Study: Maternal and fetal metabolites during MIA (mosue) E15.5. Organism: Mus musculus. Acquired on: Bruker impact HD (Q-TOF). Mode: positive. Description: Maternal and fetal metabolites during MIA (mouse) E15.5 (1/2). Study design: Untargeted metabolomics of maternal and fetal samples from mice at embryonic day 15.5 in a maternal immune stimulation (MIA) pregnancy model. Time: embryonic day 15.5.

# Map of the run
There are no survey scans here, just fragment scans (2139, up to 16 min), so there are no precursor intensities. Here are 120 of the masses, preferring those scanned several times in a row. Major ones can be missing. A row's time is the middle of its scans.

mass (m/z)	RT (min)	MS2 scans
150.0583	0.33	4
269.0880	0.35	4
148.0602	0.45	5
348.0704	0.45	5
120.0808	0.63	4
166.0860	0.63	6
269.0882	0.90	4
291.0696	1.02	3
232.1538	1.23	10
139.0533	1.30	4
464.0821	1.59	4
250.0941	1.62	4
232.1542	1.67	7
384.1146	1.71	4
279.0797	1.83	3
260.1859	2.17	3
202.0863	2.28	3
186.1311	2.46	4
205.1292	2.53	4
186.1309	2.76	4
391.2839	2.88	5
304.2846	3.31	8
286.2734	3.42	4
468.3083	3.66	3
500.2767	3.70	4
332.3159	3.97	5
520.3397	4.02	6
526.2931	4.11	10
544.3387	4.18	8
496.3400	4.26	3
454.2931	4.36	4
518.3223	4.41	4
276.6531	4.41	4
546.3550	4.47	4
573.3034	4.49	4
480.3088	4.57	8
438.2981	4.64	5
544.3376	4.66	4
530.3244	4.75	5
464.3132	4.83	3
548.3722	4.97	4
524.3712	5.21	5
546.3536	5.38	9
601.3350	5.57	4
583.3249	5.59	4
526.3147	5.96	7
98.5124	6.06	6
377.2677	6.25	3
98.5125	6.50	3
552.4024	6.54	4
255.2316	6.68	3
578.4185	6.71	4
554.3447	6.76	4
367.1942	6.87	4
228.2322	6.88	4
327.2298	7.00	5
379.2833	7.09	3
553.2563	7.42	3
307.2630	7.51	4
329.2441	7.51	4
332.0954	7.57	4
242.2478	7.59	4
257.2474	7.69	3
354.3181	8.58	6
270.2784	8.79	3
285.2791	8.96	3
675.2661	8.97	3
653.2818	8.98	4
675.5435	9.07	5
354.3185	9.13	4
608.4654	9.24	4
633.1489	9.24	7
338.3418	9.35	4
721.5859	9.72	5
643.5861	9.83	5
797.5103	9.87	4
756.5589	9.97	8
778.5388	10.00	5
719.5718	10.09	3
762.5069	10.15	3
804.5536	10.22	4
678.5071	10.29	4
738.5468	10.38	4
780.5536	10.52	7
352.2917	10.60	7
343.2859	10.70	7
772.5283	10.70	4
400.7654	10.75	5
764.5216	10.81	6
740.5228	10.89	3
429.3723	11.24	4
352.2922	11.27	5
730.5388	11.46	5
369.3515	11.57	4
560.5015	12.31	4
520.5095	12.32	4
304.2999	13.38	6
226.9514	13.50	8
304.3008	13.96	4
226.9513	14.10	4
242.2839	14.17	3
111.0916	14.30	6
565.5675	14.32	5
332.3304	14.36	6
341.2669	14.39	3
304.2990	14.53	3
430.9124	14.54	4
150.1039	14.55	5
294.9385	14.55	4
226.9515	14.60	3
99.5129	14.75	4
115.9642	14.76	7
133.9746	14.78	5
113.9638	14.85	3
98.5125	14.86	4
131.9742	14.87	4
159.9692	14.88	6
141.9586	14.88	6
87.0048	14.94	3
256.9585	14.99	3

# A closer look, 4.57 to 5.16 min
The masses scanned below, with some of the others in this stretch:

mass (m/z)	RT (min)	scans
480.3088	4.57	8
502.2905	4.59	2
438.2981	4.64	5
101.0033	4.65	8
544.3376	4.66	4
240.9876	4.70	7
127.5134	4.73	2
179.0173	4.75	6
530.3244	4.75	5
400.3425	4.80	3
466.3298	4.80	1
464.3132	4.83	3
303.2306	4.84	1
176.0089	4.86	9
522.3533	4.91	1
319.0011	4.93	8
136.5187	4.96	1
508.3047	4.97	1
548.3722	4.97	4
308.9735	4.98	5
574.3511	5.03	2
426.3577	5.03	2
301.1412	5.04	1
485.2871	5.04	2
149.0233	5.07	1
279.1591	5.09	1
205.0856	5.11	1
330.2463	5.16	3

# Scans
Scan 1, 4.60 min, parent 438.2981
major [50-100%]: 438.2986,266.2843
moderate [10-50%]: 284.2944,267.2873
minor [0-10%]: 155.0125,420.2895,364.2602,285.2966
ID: Level 3: C21H44NO6P | [M+H]+ | LPE O-16:1 or isomer. Compound class: ether lysophosphatidylethanolamine.
Annotated peaks:
438.2986 C21H45NO6P+ precursor
364.2602 C18H39NO4P+ loss of C3H6O2
284.2944 C18H38NO+
266.2843 C18H36N+

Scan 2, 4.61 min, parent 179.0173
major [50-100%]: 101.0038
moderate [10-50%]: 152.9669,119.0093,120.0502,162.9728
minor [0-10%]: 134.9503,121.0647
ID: Best ion formula, uncertain: C4H12NaO2S2+. Confidence 0.65.
Annotated peaks:
101.0038 C2H6NaOS+ loss of C2H6OS

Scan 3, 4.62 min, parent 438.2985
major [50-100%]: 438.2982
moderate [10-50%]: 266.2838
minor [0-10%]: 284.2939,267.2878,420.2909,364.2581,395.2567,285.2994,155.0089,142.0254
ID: Tentative: LPE O-16:1 (C21H44NO6P, [M+H]+).
Annotated peaks:
438.2982 C21H45NO6P+ precursor
364.2581 C18H39NO4P+ loss of C3H6O2
284.2939 C18H38NO+
266.2838 C18H36N+
155.0089 C3H8O5P+
142.0254 C2H9NO4P+

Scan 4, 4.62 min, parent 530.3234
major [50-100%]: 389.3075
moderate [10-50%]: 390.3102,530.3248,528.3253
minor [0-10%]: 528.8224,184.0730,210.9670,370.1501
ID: The ion is C27H49NO7P+. This scan alone may not settle the call.

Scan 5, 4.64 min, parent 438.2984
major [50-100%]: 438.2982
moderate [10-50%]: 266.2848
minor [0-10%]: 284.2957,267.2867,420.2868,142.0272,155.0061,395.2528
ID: Ion C21H45NO6P+, likely [M+H]+ of C21H44NO6P; structure open. Confidence 0.94. Class: Glycerophospholipids.
Annotated peaks:
438.2982 C21H45NO6P+ precursor
420.2868 C21H43NO5P+ loss of H2O
395.2528 C19H40O6P+ loss of C2H5N
266.2848 C18H36N+

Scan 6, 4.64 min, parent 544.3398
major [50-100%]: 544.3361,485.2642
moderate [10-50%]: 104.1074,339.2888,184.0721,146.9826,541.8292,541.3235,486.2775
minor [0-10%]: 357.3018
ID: Likely the lipid LPC 20:4 (C28H50NO7P, [M+H]+). Confidence 0.73.
Annotated peaks:
544.3361 C28H51NO7P+ precursor
485.2642 C25H42O7P+ loss of C3H9N
357.3018 C24H39NO+•
339.2888 C21H39O3+
184.0721 C5H15NO4P+
146.9826 C4H4O4P+
104.1074 C5H14NO+

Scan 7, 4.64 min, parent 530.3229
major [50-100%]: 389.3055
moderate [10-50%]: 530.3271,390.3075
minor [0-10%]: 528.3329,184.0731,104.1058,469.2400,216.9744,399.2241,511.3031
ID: The ion is C27H49NO7P+. Confidence 0.98. Class: Glycerophospholipids.
Annotated peaks:
530.3271 C27H49NO7P+ precursor
389.3055 C25H41O3+
184.0731 C5H15NO4P+
104.1058 C5H14NO+

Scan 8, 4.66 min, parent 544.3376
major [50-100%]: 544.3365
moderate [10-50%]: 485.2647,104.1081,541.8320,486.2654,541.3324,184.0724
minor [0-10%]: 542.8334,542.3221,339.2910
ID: Likely the lipid LPC 18:1 (C26H52NO7P, [M+Na]+).

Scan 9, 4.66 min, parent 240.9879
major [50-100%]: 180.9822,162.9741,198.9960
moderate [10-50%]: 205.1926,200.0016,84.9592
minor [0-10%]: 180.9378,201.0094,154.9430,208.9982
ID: Likely inorganic or metal-containing ion. Confidence 0.80.

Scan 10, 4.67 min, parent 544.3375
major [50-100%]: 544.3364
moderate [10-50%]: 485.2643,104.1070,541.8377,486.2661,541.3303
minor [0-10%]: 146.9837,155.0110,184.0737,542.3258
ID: Ion C26H52NNaO7P+, likely [M+Na]+ of C26H52NO7P; structure open. Confidence 0.91. Class: Glycerophospholipids.
Annotated peaks:
544.3364 C26H52NNaO7P+ precursor
485.2643 C23H43NaO7P+ loss of C3H9N
146.9837 C4H4O4P+
104.1070 C5H14NO+

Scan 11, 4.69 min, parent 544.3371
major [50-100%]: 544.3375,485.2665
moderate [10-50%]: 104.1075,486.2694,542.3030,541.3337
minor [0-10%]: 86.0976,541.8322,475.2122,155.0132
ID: The ion is C26H52NNaO7P+.

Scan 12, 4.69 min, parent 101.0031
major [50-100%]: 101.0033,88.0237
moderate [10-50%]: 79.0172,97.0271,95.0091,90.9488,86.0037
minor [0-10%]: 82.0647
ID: Not annotated.

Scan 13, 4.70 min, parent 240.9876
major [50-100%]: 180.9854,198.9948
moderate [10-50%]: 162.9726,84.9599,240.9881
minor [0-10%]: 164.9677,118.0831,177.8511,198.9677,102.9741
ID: Likely inorganic or metal-containing ion. Confidence 0.80.

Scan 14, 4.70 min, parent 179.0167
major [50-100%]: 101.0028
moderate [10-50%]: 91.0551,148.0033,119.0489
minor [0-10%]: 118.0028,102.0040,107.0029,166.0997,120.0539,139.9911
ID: Best ion formula, uncertain: C4H12NaO2S2+. The call may need more than this one scan. Confidence 0.76.
Annotated peaks:
101.0028 C2H6NaOS+ loss of C2H6OS

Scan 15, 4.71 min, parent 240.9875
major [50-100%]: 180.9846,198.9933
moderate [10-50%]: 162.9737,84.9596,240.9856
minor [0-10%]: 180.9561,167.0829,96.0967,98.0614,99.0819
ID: Likely inorganic or metal-containing ion. Confidence 0.80.

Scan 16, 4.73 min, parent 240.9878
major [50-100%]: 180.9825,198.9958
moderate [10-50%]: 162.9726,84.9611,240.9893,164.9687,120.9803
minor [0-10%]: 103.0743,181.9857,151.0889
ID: Likely inorganic or metal-containing ion. Confidence 0.80.

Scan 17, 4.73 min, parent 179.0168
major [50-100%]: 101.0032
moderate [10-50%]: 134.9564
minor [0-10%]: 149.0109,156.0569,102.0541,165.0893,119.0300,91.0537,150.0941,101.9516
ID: Best ion formula, uncertain: C4H12NaO2S2+. The call may need more than this one scan. Confidence 0.68.
Annotated peaks:
101.0032 C2H6NaOS+ loss of C2H6OS

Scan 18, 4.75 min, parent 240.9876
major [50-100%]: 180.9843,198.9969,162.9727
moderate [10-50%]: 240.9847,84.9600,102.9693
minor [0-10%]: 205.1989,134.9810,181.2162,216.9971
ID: Likely inorganic or metal-containing ion. Confidence 0.80.

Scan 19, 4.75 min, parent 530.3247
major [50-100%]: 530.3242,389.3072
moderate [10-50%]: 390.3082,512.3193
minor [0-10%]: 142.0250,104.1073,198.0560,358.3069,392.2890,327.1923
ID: Level 3: LPE 22:4 | C27H48NO7P | [M+H]+.
Annotated peaks:
530.3242 C27H49NO7P+ precursor
392.2890 C20H43NO4P+
327.1923 C14H32O6P+
142.0250 C2H9NO4P+

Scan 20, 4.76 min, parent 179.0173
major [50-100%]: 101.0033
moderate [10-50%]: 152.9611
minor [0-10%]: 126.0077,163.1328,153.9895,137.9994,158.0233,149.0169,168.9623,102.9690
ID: Unknown.

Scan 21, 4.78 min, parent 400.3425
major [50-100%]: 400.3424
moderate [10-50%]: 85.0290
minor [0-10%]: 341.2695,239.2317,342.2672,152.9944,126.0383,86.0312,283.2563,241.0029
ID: The ion is C23H46NO4+. Confidence 0.99. Class: Fatty Acyls.
Annotated peaks:
400.3424 C23H46NO4+ precursor
341.2695 C20H37O4+ loss of C3H9N
85.0290 C4H5O2+

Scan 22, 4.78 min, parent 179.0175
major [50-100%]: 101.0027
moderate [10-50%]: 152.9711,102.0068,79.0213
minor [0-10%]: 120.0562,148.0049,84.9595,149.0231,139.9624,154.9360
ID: Best ion formula, uncertain: C4H12NaO2S2+. The call may need more than this one scan. Confidence 0.67.
Annotated peaks:
101.0027 C2H6NaOS+ loss of C2H6OS
79.0213 C2H7OS+ loss of C2H5NaOS

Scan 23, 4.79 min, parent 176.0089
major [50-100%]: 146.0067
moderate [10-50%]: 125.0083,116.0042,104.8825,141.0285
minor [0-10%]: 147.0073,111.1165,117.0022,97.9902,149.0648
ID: No annotation.

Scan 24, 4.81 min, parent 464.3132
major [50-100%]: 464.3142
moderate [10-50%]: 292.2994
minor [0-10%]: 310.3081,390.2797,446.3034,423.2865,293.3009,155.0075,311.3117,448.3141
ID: Likely the lipid LPE O-18:2 (C23H46NO6P, [M+H]+). Confidence 0.75.
Annotated peaks:
464.3142 C23H47NO6P+ precursor
446.3034 C23H45NO5P+ loss of H2O
423.2865 C21H44O6P+ loss of C2H3N
310.3081 C20H40NO+
292.2994 C20H38N+

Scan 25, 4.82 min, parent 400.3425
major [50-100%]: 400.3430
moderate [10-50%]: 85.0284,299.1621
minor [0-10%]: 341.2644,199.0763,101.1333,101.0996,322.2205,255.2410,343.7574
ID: The ion is C23H46NO4+.

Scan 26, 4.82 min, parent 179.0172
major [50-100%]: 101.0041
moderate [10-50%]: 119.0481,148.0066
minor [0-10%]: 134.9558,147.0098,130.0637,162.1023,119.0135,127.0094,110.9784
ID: Best ion formula, uncertain: C4H12NaO2S2+. The call may need more than this one scan.

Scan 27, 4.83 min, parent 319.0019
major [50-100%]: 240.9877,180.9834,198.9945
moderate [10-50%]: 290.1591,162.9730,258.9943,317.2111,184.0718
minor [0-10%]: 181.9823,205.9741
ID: Reads as iron adduct ion (FeC6H17NO8S+). Confidence 0.56.

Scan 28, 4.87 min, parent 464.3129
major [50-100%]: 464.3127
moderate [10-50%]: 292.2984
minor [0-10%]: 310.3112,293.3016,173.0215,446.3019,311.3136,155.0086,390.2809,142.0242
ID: Level 3: C23H46NO6P | [M+H]+ | LPE O-18:2 or isomer. Class: ether lysophosphatidylethanolamine.
Annotated peaks:
464.3127 C23H47NO6P+ precursor
446.3019 C23H45NO5P+ loss of H2O
310.3112 C20H40NO+
292.2984 C20H38N+
155.0086 C3H8O5P+

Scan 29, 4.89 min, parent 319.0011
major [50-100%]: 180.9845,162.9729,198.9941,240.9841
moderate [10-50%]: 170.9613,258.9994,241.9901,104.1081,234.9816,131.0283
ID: Reads as iron adduct ion (FeC6H17NO8S+). Confidence 0.56.

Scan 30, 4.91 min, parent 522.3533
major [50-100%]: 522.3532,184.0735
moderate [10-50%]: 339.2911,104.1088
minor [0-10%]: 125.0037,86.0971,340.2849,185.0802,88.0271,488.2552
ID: The ion is C26H53NO7P+. Confidence 0.99. Class: Glycerophospholipids.
Annotated peaks:
522.3532 C26H53NO7P+ precursor
340.2849 C20H38NO3+
339.2911 C24H37N+•
185.0802 C9H13O4+
184.0735 C5H15NO4P+
86.0971 C5H12N+

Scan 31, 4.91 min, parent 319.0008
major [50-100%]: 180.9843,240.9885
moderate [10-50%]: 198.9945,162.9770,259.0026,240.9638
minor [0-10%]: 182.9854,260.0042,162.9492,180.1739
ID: Reads as iron adduct ion (FeC6H17NO8S+). Confidence 0.56.

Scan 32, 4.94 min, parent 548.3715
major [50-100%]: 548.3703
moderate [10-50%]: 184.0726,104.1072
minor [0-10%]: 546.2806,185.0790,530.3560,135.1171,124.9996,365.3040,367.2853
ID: Lipid: LPC 20:2 (C28H54NO7P, [M+H]+).
Annotated peaks:
548.3703 C28H55NO7P+ precursor
530.3560 C28H53NO6P+ loss of H2O
365.3040 C23H41O3+
185.0790 C9H13O4+
184.0726 C5H15NO4P+
135.1171 C10H15+
124.9996 C2H6O4P+
104.1072 C5H14NO+

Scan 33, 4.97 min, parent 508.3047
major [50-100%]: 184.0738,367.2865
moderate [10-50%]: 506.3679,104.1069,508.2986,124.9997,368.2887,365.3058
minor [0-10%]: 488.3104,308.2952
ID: The ion is C24H47NO8P+. Confidence 0.93. Class: Glycerophospholipids.
Annotated peaks:
508.2986 C24H47NO8P+ precursor
365.3058 C23H41O3+
308.2952 C20H38NO+
124.9997 C2H6O4P+
104.1069 C5H14NO+

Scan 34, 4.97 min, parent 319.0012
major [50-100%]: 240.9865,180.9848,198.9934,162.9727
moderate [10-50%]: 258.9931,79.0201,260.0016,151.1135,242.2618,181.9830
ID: Reads as iron adduct ion (FeC6H17NO8S+). Confidence 0.56.

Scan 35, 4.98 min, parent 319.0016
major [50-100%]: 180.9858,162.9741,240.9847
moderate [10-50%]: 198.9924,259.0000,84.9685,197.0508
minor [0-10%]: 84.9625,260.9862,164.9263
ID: Likely inorganic or metal-containing ion. Confidence 0.80.

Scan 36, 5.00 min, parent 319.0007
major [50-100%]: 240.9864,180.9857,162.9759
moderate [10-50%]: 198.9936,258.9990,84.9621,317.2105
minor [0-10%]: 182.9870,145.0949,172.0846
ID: Reads as iron adduct ion (FeC6H17NO8S+). Confidence 0.56.

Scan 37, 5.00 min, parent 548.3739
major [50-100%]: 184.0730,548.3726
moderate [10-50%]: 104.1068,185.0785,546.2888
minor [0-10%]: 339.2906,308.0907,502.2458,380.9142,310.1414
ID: Best ion formula, uncertain: C28H55NO7P+. Confidence 0.57.
Annotated peaks:
548.3726 C28H55NO7P+ precursor
310.1414 C12H25NO6P+
184.0730 C5H15NO4P+
104.1068 C5H14NO+

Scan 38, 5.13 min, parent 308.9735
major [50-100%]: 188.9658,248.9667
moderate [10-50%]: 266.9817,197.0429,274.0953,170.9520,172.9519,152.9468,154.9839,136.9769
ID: No confident match or formula.

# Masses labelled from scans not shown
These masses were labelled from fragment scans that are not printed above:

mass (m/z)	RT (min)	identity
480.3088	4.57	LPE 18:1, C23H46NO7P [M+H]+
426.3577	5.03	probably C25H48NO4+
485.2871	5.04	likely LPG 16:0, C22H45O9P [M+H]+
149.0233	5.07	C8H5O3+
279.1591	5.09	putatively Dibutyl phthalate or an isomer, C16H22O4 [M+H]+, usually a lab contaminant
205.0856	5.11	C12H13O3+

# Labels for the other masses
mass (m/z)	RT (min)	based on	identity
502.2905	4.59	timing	probably [M+Na]+ of the molecule that gives 480.3088 (LPE 18:1)
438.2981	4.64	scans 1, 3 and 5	tentatively LPE O-16:1 or an isomer, C21H44NO6P [M+H]+
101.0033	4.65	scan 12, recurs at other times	unlabelled (perhaps background, or a peak's tail)
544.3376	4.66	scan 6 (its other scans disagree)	likely LPC 20:4, C28H50NO7P [M+H]+
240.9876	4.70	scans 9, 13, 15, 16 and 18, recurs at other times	probably an inorganic or metal-containing ion (perhaps background, or a peak's tail)
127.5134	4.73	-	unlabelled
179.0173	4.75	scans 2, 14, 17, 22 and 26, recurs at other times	tentatively C4H12NaO2S2+ (perhaps background, or a peak's tail)
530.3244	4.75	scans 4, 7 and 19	LPE 22:4, C27H48NO7P [M+H]+
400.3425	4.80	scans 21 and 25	C23H46NO4+
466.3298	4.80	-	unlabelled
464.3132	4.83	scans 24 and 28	likely LPE O-18:2, C23H46NO6P [M+H]+
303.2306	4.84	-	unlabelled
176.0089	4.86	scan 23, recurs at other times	unlabelled (perhaps background, or a peak's tail)
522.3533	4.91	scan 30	C26H53NO7P+
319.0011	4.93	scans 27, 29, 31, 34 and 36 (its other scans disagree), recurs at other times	probably an iron adduct ion (perhaps background, or a peak's tail)
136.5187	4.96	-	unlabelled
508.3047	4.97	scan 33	C24H47NO8P+
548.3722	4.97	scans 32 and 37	LPC 20:2, C28H54NO7P [M+H]+
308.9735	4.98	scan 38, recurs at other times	unlabelled (perhaps background, or a peak's tail)
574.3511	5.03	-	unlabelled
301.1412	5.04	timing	probably [M+Na]+ of the molecule that gives 279.1591 (putatively Dibutyl phthalate or an isomer), usually a lab contaminant
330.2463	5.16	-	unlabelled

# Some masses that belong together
- At 4.57 min, 2 masses probably come from one molecule, LPE 18:1 (C23H46NO7P): 480.3088 [M+H]+ and 502.2905 [M+Na]+.
- At 5.09 min, 2 masses probably come from one molecule, putatively Dibutyl phthalate or an isomer (C16H22O4), usually a lab contaminant: 279.1591 [M+H]+ and 301.1412 [M+Na]+.